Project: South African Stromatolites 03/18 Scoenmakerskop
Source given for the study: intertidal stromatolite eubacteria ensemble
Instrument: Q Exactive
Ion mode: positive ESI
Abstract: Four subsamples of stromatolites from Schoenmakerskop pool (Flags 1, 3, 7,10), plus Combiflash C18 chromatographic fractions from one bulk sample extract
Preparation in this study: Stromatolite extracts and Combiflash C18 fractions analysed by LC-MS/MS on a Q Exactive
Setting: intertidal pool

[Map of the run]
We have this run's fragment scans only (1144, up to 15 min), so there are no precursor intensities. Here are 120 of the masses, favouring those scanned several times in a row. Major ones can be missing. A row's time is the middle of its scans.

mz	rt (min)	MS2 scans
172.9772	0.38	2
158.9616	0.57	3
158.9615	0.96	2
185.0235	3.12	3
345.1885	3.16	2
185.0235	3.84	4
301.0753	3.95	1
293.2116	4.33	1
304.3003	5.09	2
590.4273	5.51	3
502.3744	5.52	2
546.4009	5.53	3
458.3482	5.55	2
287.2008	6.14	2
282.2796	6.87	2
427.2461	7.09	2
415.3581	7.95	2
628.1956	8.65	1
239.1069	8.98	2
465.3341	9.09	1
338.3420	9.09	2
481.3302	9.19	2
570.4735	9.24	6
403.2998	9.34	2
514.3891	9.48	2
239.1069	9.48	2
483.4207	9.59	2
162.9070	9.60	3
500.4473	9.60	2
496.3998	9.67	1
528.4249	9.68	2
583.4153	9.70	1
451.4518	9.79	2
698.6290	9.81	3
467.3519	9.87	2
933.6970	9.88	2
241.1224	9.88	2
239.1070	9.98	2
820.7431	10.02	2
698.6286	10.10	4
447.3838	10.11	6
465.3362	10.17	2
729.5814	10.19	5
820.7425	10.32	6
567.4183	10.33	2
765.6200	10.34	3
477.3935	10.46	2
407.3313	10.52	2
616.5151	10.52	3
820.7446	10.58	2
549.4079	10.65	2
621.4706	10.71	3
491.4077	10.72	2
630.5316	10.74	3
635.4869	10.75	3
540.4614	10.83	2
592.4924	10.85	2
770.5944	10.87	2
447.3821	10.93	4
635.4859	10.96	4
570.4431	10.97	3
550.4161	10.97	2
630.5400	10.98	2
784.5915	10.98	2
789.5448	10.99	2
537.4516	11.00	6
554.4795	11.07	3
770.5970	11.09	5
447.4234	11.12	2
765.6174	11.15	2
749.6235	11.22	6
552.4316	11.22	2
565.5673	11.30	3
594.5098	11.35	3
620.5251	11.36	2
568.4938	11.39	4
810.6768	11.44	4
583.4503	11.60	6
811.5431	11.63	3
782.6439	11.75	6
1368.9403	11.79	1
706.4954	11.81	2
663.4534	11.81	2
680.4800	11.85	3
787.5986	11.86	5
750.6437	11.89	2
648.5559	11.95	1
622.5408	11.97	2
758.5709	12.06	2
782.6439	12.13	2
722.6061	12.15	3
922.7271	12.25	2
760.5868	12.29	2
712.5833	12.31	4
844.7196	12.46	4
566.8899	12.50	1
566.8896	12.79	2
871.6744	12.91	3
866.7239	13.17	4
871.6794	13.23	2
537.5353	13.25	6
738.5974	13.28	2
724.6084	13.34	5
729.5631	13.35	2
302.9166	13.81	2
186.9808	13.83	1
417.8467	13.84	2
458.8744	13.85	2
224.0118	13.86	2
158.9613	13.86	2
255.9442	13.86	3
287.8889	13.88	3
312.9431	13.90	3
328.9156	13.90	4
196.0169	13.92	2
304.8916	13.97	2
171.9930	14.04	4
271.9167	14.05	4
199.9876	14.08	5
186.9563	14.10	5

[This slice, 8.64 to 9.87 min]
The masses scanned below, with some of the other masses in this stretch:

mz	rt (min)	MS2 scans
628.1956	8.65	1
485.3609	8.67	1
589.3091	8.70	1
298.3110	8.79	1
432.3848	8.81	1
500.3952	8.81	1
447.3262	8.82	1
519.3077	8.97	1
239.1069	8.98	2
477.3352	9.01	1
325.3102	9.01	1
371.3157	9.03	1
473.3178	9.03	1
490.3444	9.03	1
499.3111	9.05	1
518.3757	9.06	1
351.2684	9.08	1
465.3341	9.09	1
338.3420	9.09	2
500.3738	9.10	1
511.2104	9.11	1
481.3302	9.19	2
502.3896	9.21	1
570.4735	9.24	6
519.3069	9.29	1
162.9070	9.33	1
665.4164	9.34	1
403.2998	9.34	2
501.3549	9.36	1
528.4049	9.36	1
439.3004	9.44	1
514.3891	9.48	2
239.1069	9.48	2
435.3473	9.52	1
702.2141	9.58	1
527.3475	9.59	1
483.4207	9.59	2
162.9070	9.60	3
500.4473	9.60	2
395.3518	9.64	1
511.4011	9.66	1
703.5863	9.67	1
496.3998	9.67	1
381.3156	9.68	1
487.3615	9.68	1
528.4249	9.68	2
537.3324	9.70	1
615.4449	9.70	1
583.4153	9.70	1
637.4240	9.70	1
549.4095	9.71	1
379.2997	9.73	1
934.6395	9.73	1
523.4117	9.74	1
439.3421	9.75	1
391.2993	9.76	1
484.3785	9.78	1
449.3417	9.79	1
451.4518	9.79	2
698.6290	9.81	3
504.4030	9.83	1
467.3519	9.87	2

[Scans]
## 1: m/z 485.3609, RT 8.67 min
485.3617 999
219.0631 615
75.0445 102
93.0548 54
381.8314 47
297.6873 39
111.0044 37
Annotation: Fragments with one fitting formula: 93.0548 C3H9O3+, 75.0445 C3H7O2+.

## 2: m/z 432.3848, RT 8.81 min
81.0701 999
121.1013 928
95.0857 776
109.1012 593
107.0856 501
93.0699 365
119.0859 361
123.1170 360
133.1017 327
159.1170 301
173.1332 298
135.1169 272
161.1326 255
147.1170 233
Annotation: The ion is C28H50NO2+.
Peak formulas, by exact mass:
173.1332 = C13H17+
161.1326 = C12H17+
159.1170 = C12H15+
147.1170 = C11H15+
135.1169 = C10H15+
133.1017 = C10H13+
123.1170 = C9H15+
121.1013 = C9H13+
119.0859 = C9H11+
109.1012 = C8H13+
107.0856 = C8H11+
95.0857 = C7H11+
93.0699 = C7H9+
81.0701 = C6H9+

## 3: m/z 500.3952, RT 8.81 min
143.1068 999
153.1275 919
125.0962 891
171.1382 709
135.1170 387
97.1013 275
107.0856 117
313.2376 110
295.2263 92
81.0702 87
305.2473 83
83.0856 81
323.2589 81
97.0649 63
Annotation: Tentative composition C28H54NO6+.
Peak formulas, by exact mass:
323.2589 = C20H35O3+ loss of C8H19NO3
313.2376 = C18H33O4+ loss of C10H21NO2
295.2263 = C18H31O3+
171.1382 = C10H19O2+
153.1275 = C10H17O+
143.1068 = C8H15O2+
135.1170 = C10H15+
125.0962 = C8H13O+
107.0856 = C8H11+
97.1013 = C7H13+
97.0649 = C6H9O+
83.0856 = C6H11+
81.0702 = C6H9+

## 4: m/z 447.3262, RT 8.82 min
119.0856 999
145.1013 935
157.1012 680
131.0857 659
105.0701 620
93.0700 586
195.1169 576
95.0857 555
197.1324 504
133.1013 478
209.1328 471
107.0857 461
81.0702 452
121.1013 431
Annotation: The ion is best explained as C31H43O2+.
Peak formulas, by exact mass:
209.1328 = C16H17+
197.1324 = C15H17+
195.1169 = C15H15+
157.1012 = C12H13+
145.1013 = C11H13+
133.1013 = C10H13+
131.0857 = C10H11+
121.1013 = C9H13+
119.0856 = C9H11+
107.0857 = C8H11+
105.0701 = C8H9+
95.0857 = C7H11+
93.0700 = C7H9+
81.0702 = C6H9+

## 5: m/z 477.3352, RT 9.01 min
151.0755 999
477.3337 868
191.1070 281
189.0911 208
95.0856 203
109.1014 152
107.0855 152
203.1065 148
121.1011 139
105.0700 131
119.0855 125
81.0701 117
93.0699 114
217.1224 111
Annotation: Fragments with one fitting formula: 121.1011 C9H13+, 119.0855 C9H11+, 109.1014 C8H13+, 107.0855 C8H11+, 105.0700 C8H9+, 95.0856 C7H11+, 93.0699 C7H9+, 81.0701 C6H9+. Tentative formulas, best first: C32H45O3+, score 0.13.

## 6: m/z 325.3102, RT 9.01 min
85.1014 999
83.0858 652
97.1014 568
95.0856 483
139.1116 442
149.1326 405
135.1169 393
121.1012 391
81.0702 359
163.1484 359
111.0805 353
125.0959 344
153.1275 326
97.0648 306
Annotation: The ion is C21H41O2+.
Peak formulas, by exact mass:
163.1484 = C12H19+
153.1275 = C10H17O+ loss of C11H24O
149.1326 = C11H17+
139.1116 = C9H15O+ loss of C12H26O
135.1169 = C10H15+
125.0959 = C8H13O+
121.1012 = C9H13+
111.0805 = C7H11O+
97.1014 = C7H13+
97.0648 = C6H9O+
95.0856 = C7H11+
85.1014 = C6H13+
83.0858 = C6H11+
81.0702 = C6H9+

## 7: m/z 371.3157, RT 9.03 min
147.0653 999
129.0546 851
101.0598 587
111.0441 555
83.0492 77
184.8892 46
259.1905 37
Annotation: C22H42O4, [M+H]+: Di(2-ethylhexyl) adipate or an isomer (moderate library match). C(C)C(CCCC)COC(=O)CCCCC(=O)OCC(CC)CCCC. (Fatty Acyls).
Peak formulas, by exact mass:
259.1905 = C14H27O4+ loss of C8H16
147.0653 = C6H11O4+
129.0546 = C6H9O3+
111.0441 = C6H7O2+
101.0598 = C5H9O2+
83.0492 = C5H7O+

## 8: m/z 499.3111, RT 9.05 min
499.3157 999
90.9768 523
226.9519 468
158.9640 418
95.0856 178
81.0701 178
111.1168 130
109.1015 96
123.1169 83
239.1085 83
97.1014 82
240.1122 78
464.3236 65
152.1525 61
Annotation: Fragments with one fitting formula: 123.1169 C9H15+, 111.1168 C8H15+, 109.1015 C8H13+, 97.1014 C7H13+, 95.0856 C7H11+, 81.0701 C6H9+.

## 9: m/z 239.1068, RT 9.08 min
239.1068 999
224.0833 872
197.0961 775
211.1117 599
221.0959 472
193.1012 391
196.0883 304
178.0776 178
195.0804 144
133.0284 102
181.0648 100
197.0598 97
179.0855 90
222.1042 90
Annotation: The ion is C16H15O2+.
Peak formulas, by exact mass:
239.1068 = precursor
224.0833 = C15H12O2+•
222.1042 = C16H14O+•
221.0959 = C16H13O+ loss of H2O
211.1117 = C15H15O+ loss of CO
197.0961 = C14H13O+ loss of C2H2O
197.0598 = C13H9O2+ loss of C3H6
196.0883 = C14H12O+•
195.0804 = C14H11O+ loss of C2H4O
193.1012 = C15H13+ loss of CH2O2
181.0648 = C13H9O+ loss of C3H6O
179.0855 = C14H11+ loss of C2H4O2
178.0776 = C14H10+•
133.0284 = C8H5O2+ loss of C8H10

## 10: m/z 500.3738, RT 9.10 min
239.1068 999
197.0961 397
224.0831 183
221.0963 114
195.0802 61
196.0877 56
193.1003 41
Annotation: Tentative formulas, best first: C31H50NO4+, score 0.88. Assuming C31H50NO4+: assigned product ions: 239.1068 C16H15O2+, 221.0963 C16H13O+, 197.0961 C14H13O+, 195.0802 C14H11O+.

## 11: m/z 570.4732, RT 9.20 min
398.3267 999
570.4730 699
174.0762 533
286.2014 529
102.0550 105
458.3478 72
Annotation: Tentative composition C33H64NO6+.
Peak formulas, by exact mass:
570.4730 = precursor
458.3478 = C25H48NO6+ loss of C8H16
398.3267 = C23H44NO4+ loss of C10H20O2
286.2014 = C15H28NO4+
174.0762 = C7H12NO4+
102.0550 = C4H8NO2+

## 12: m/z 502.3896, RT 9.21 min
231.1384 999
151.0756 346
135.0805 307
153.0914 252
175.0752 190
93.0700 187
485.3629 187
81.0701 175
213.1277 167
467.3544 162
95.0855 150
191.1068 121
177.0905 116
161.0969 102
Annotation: Ion C31H52NO4+, likely [M+NH4]+ of C31H48O4; structure open.
Peak formulas, by exact mass:
485.3629 = C31H49O4+ loss of NH3
231.1384 = C15H19O2+
213.1277 = C15H17O+
191.1068 = C12H15O2+
177.0905 = C11H13O2+
175.0752 = C11H11O2+
161.0969 = C11H13O+
153.0914 = C9H13O2+
151.0756 = C9H11O2+
135.0805 = C9H11O+
95.0855 = C7H11+
93.0700 = C7H9+
81.0701 = C6H9+

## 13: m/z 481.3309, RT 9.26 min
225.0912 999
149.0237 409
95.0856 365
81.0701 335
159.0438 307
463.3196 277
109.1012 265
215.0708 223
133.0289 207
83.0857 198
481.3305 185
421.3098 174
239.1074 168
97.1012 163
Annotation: The ion is best explained as C31H45O4+.
Peak formulas, by exact mass:
481.3305 = precursor
463.3196 = C31H43O3+ loss of H2O
421.3098 = C29H41O2+ loss of C2H4O2
239.1074 = C16H15O2+
225.0912 = C15H13O2+
215.0708 = C13H11O3+
159.0438 = C10H7O2+
149.0237 = C8H5O3+
133.0289 = C8H5O2+
109.1012 = C8H13+
97.1012 = C7H13+
95.0856 = C7H11+
83.0857 = C6H11+
81.0701 = C6H9+

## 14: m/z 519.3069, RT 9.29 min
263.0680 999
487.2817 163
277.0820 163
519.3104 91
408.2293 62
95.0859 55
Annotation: Losses from the precursor: CH4O to 487.2817. Fragments with one fitting formula: 95.0859 C7H11+.

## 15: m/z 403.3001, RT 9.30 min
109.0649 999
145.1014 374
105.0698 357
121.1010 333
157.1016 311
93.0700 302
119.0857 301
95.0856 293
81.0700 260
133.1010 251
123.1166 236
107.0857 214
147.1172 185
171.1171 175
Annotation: Formula only (level 4): ion C29H39O+; adduct uncertain.
Peak formulas, by exact mass:
171.1171 = C13H15+
157.1016 = C12H13+
147.1172 = C11H15+
145.1014 = C11H13+
133.1010 = C10H13+
123.1166 = C9H15+
121.1010 = C9H13+
119.0857 = C9H11+
109.0649 = C7H9O+
107.0857 = C8H11+
105.0698 = C8H9+
95.0856 = C7H11+
93.0700 = C7H9+
81.0700 = C6H9+

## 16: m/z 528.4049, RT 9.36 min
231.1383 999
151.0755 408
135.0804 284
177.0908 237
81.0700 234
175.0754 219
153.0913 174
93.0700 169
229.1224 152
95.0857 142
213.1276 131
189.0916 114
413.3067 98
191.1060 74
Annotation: The ion is C33H54NO4+.
Peak formulas, by exact mass:
413.3067 = C27H41O3+ loss of C6H13NO
231.1383 = C15H19O2+
229.1224 = C15H17O2+
213.1276 = C15H17O+
191.1060 = C12H15O2+
189.0916 = C12H13O2+
177.0908 = C11H13O2+
175.0754 = C11H11O2+
153.0913 = C9H13O2+
151.0755 = C9H11O2+
135.0804 = C9H11O+
95.0857 = C7H11+
93.0700 = C7H9+
81.0700 = C6H9+

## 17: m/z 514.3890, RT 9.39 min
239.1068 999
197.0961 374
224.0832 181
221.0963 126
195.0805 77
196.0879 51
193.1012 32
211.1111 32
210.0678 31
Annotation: Tentative formulas, best first: C32H52NO4+, score 0.86. Assuming C32H52NO4+: assigned ions: 239.1068 C16H15O2+, 221.0963 C16H13O+, 197.0961 C14H13O+, 195.0805 C14H11O+.

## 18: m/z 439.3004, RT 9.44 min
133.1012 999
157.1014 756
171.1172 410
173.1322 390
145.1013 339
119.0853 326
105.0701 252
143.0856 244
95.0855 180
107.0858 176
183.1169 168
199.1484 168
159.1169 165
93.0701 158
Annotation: Tentative formulas, best first: C32H39O+, score 0.84. Assuming C32H39O+: assigned product ions: 199.1484 C15H19+, 183.1169 C14H15+, 173.1322 C13H17+, 171.1172 C13H15+, 159.1169 C12H15+, 157.1014 C12H13+, 145.1013 C11H13+, 143.0856 C11H11+, 133.1012 C10H13+, 119.0853 C9H11+, 107.0858 C8H11+, 105.0701 C8H9+, 95.0855 C7H11+, 93.0701 C7H9+.

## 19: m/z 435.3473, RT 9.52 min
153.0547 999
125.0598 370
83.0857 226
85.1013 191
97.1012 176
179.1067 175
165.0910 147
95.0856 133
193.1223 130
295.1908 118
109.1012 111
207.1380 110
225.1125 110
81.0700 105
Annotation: The ion is C27H47O4+.
Peak formulas, by exact mass:
295.1908 = C17H27O4+ loss of C10H20
225.1125 = C12H17O4+
207.1380 = C13H19O2+
193.1223 = C12H17O2+
179.1067 = C11H15O2+
165.0910 = C10H13O2+
153.0547 = C8H9O3+
125.0598 = C7H9O2+
109.1012 = C8H13+
97.1012 = C7H13+
95.0856 = C7H11+
85.1013 = C6H13+
83.0857 = C6H11+
81.0700 = C6H9+

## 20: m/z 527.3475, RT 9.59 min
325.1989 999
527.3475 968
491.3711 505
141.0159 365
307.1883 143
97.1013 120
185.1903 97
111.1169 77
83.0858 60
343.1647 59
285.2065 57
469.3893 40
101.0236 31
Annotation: Losses from the precursor: HCl to 491.3711. Fragments with one fitting formula: 111.1169 C8H15+, 97.1013 C7H13+, 83.0858 C6H11+.

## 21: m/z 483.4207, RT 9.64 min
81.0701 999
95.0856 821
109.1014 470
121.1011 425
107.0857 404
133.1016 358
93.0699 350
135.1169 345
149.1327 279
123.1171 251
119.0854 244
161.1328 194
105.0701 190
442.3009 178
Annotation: The ion is C33H55O2+.
Peak formulas, by exact mass:
161.1328 = C12H17+
149.1327 = C11H17+
135.1169 = C10H15+
133.1016 = C10H13+
123.1171 = C9H15+
121.1011 = C9H13+
119.0854 = C9H11+
109.1014 = C8H13+
107.0857 = C8H11+
105.0701 = C8H9+
95.0856 = C7H11+
93.0699 = C7H9+
81.0701 = C6H9+

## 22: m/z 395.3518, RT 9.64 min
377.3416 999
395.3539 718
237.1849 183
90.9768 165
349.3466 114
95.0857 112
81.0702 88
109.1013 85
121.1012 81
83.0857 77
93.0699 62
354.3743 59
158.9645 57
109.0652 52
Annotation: The ion is C25H47O3+.
Peak formulas, by exact mass:
395.3539 = precursor
377.3416 = C25H45O2+ loss of H2O
349.3466 = C24H45O+ loss of CH2O2
237.1849 = C15H25O2+ loss of C10H22O
121.1012 = C9H13+
109.1013 = C8H13+
109.0652 = C7H9O+
95.0857 = C7H11+
93.0699 = C7H9+
83.0857 = C6H11+
81.0702 = C6H9+

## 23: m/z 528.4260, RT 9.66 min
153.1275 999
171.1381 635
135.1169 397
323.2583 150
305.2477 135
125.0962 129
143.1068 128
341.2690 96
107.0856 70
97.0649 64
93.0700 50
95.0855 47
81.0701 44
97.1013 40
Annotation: Formula only (level 4): C30H54O6, [M+NH4]+.
Peak formulas, by exact mass:
341.2690 = C20H37O4+ loss of C10H21NO2
323.2583 = C20H35O3+
171.1381 = C10H19O2+
153.1275 = C10H17O+
143.1068 = C8H15O2+
135.1169 = C10H15+
125.0962 = C8H13O+
107.0856 = C8H11+
97.0649 = C6H9O+
95.0855 = C7H11+
93.0700 = C7H9+
81.0701 = C6H9+

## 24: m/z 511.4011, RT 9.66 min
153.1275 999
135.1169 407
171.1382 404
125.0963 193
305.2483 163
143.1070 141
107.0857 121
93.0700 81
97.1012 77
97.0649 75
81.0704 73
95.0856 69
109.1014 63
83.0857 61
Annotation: Fragments with one fitting formula: 171.1382 C10H19O2+, 153.1275 C10H17O+, 143.1070 C8H15O2+, 135.1169 C10H15+, 125.0963 C8H13O+, 109.1014 C8H13+, 107.0857 C8H11+, 97.1012 C7H13+, 97.0649 C6H9O+, 95.0856 C7H11+, 93.0700 C7H9+, 83.0857 C6H11+, 81.0704 C6H9+. Tentative formulas, best first: C30H55O6+, score 0.32; C31H51N4O2+, score 0.13.

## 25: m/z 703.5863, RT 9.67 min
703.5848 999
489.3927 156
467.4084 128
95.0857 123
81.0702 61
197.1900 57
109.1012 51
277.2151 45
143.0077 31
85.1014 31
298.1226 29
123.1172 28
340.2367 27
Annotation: Tentative composition C42H80NaO6+.
Peak formulas, by exact mass:
703.5848 = precursor
489.3927 = C29H54NaO4+
277.2151 = C16H30NaO2+
197.1900 = C13H25O+
123.1172 = C9H15+
109.1012 = C8H13+
95.0857 = C7H11+
85.1014 = C6H13+
81.0702 = C6H9+

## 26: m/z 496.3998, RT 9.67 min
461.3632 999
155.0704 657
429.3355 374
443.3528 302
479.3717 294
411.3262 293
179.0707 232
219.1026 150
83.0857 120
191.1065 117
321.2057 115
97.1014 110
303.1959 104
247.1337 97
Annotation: Ion C29H54NO5+, likely [M+NH4]+ of C29H50O5; structure open.
Peak formulas, by exact mass:
461.3632 = C29H49O4+ loss of H2O + NH3
443.3528 = C29H47O3+ loss of 2 H2O + NH3
429.3355 = C28H45O3+
411.3262 = C28H43O2+
247.1337 = C15H19O3+
219.1026 = C13H15O3+
191.1065 = C12H15O2+
179.0707 = C10H11O3+
155.0704 = C8H11O3+
97.1014 = C7H13+
83.0857 = C6H11+

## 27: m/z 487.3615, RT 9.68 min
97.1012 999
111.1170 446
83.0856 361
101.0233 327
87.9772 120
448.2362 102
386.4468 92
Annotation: Fragments with one fitting formula: 111.1170 C8H15+, 101.0233 C4H5O3+, 97.1012 C7H13+, 83.0856 C6H11+. Tentative formulas, best first: C27H51O7+, score 0.15.

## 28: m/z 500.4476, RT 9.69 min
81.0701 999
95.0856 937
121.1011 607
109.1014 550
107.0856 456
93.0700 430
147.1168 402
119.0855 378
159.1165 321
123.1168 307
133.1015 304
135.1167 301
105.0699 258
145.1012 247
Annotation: Ion C33H58NO2+, likely [M+NH4]+ of C33H54O2; structure open. Likely class: Prenol lipids.
Peak formulas, by exact mass:
159.1165 = C12H15+
147.1168 = C11H15+
145.1012 = C11H13+
135.1167 = C10H15+
133.1015 = C10H13+
123.1168 = C9H15+
121.1011 = C9H13+
119.0855 = C9H11+
109.1014 = C8H13+
107.0856 = C8H11+
105.0699 = C8H9+
95.0856 = C7H11+
93.0700 = C7H9+
81.0701 = C6H9+

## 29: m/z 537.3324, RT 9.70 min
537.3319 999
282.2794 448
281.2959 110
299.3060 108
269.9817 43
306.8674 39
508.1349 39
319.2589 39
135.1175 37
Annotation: Fragments with one fitting formula: 135.1175 C10H15+. Tentative formulas, best first: C32H45N2O5+, score 0.46.

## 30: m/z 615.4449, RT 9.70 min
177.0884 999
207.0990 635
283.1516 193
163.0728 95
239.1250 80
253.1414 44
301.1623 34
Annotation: Tentative composition C30H59N6O7+.
Peak formulas, by exact mass:
283.1516 = C11H19N6O3+
253.1414 = C10H17N6O2+
207.0990 = C8H11N6O+
177.0884 = C7H9N6+
163.0728 = C6H7N6+

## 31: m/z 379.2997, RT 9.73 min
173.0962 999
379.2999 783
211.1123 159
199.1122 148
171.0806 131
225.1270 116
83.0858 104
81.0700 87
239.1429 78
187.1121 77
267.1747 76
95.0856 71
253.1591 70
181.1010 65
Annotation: The ion is C27H39O+. Likely class: Steroids and steroid derivatives.
Peak formulas, by exact mass:
379.2999 = precursor
267.1747 = C19H23O+ loss of C8H16
253.1591 = C18H21O+ loss of C9H18
239.1429 = C17H19O+ loss of C10H20
225.1270 = C16H17O+ loss of C11H22
211.1123 = C15H15O+ loss of C12H24
199.1122 = C14H15O+ loss of C13H24
187.1121 = C13H15O+ loss of C14H24
181.1010 = C14H13+ loss of C13H26O
173.0962 = C12H13O+
171.0806 = C12H11O+
95.0856 = C7H11+
83.0858 = C6H11+
81.0700 = C6H9+

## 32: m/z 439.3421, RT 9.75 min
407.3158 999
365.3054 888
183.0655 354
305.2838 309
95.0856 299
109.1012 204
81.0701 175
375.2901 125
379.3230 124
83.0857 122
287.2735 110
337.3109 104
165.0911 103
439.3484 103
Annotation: Tentative composition C26H47O5+.
Peak formulas, by exact mass:
407.3158 = C25H43O4+ loss of CH4O
375.2901 = C24H39O3+
365.3054 = C23H41O3+ loss of C3H6O2
337.3109 = C22H41O2+ loss of C4H6O3
305.2838 = C21H37O+ loss of C5H10O4
287.2735 = C21H35+ loss of C5H12O5
183.0655 = C9H11O4+
165.0911 = C10H13O2+
109.1012 = C8H13+
95.0856 = C7H11+
83.0857 = C6H11+
81.0701 = C6H9+

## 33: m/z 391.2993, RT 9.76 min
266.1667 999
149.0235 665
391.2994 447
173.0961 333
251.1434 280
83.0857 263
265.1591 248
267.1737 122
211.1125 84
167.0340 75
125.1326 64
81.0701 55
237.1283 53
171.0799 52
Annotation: Fragments with one fitting formula: 125.1326 C9H17+, 83.0857 C6H11+, 81.0701 C6H9+.

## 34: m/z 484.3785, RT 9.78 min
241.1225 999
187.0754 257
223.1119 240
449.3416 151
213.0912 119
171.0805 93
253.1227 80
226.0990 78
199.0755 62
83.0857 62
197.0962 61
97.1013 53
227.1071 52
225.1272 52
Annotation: The ion is C31H50NO3+. Likely class: Prenol lipids.
Peak formulas, by exact mass:
449.3416 = C31H45O2+ loss of H2O + NH3
253.1227 = C17H17O2+
241.1225 = C16H17O2+
227.1071 = C15H15O2+
225.1272 = C16H17O+
223.1119 = C16H15O+
213.0912 = C14H13O2+
199.0755 = C13H11O2+
197.0962 = C14H13O+
187.0754 = C12H11O2+
171.0805 = C12H11O+
97.1013 = C7H13+
83.0857 = C6H11+

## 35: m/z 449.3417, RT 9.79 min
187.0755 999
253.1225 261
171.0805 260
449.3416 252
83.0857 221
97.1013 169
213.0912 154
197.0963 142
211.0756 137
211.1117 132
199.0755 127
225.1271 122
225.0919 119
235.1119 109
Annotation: Tentative composition C31H45O2+. Likely class: Prenol lipids.
Peak formulas, by exact mass:
449.3416 = precursor
253.1225 = C17H17O2+ loss of C14H28
235.1119 = C17H15O+
225.1271 = C16H17O+
225.0919 = C15H13O2+
213.0912 = C14H13O2+
211.1117 = C15H15O+
211.0756 = C14H11O2+
199.0755 = C13H11O2+
197.0963 = C14H13O+
187.0755 = C12H11O2+
171.0805 = C12H11O+
97.1013 = C7H13+
83.0857 = C6H11+

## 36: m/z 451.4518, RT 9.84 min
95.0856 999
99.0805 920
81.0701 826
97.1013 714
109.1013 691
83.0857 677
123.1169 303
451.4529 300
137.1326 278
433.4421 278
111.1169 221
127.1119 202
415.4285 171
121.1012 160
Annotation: The ion is C30H59O2+.
Peak formulas, by exact mass:
451.4529 = precursor
433.4421 = C30H57O+ loss of H2O
137.1326 = C10H17+
127.1119 = C8H15O+
123.1169 = C9H15+
121.1012 = C9H13+
111.1169 = C8H15+
109.1013 = C8H13+
99.0805 = C6H11O+
97.1013 = C7H13+
95.0856 = C7H11+
83.0857 = C6H11+
81.0701 = C6H9+

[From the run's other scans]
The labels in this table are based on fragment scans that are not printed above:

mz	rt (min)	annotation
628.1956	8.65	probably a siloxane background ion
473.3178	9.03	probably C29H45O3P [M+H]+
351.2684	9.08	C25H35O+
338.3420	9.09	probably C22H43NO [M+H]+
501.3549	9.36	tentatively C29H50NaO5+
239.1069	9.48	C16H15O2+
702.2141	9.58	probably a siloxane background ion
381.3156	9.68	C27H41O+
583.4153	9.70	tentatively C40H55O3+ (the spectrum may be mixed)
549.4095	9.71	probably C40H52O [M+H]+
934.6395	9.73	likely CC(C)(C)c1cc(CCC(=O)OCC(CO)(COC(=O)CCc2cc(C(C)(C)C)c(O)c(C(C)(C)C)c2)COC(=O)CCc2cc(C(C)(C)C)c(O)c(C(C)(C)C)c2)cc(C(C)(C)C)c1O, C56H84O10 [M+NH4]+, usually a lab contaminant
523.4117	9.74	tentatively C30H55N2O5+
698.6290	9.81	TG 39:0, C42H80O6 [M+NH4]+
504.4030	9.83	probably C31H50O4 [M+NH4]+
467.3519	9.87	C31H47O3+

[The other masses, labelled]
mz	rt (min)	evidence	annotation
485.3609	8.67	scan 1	unassigned
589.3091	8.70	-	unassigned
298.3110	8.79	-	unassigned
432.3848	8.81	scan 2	C28H50NO2+
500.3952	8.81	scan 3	tentatively C28H54NO6+
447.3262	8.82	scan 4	C31H43O2+
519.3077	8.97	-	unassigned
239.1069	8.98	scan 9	C16H15O2+
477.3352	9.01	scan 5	unassigned
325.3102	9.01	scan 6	C21H41O2+
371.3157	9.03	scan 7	tentatively Di(2-ethylhexyl) adipate or an isomer, C22H42O4 [M+H]+, usually a lab contaminant
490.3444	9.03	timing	probably [M+NH4]+ of the molecule that gives 473.3178 (C29H45O3P)
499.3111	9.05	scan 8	unassigned
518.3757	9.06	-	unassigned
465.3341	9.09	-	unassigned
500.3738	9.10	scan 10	unassigned
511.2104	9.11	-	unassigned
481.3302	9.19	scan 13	C31H45O4+
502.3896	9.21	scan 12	probably C31H48O4 [M+NH4]+
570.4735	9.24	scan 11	tentatively C33H64NO6+
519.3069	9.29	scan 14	unassigned
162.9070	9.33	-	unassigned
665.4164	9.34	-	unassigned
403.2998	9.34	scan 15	C29H39O+
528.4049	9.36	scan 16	C33H54NO4+
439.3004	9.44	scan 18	unassigned
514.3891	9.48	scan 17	unassigned
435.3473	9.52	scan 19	C27H47O4+
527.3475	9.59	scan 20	unassigned
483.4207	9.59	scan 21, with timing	probably [M+H]+ of the molecule that gives 500.4473 (C33H54O2)
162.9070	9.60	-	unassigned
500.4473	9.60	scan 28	probably C33H54O2 [M+NH4]+
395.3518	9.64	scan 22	C25H47O3+
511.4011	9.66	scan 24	unassigned
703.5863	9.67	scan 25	tentatively C42H80NaO6+
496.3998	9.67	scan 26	probably C29H50O5 [M+NH4]+
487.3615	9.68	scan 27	unassigned
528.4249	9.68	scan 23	probably C30H54O6 [M+NH4]+
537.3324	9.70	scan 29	unassigned
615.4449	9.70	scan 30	tentatively C30H59N6O7+
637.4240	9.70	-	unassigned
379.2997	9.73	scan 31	C27H39O+
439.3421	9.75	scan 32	tentatively C26H47O5+
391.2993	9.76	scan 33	unassigned
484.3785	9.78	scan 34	C31H50NO3+
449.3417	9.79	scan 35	tentatively C31H45O2+
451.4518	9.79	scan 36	C30H59O2+

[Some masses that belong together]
- At 9.03 min, 2 masses probably come from one molecule, C29H45O3P: 473.3178 [M+H]+ and 490.3444 [M+NH4]+.
- At 9.60 min, 2 masses probably come from one molecule, C33H54O2: 500.4473 [M+NH4]+ and 483.4207 [M+H]+.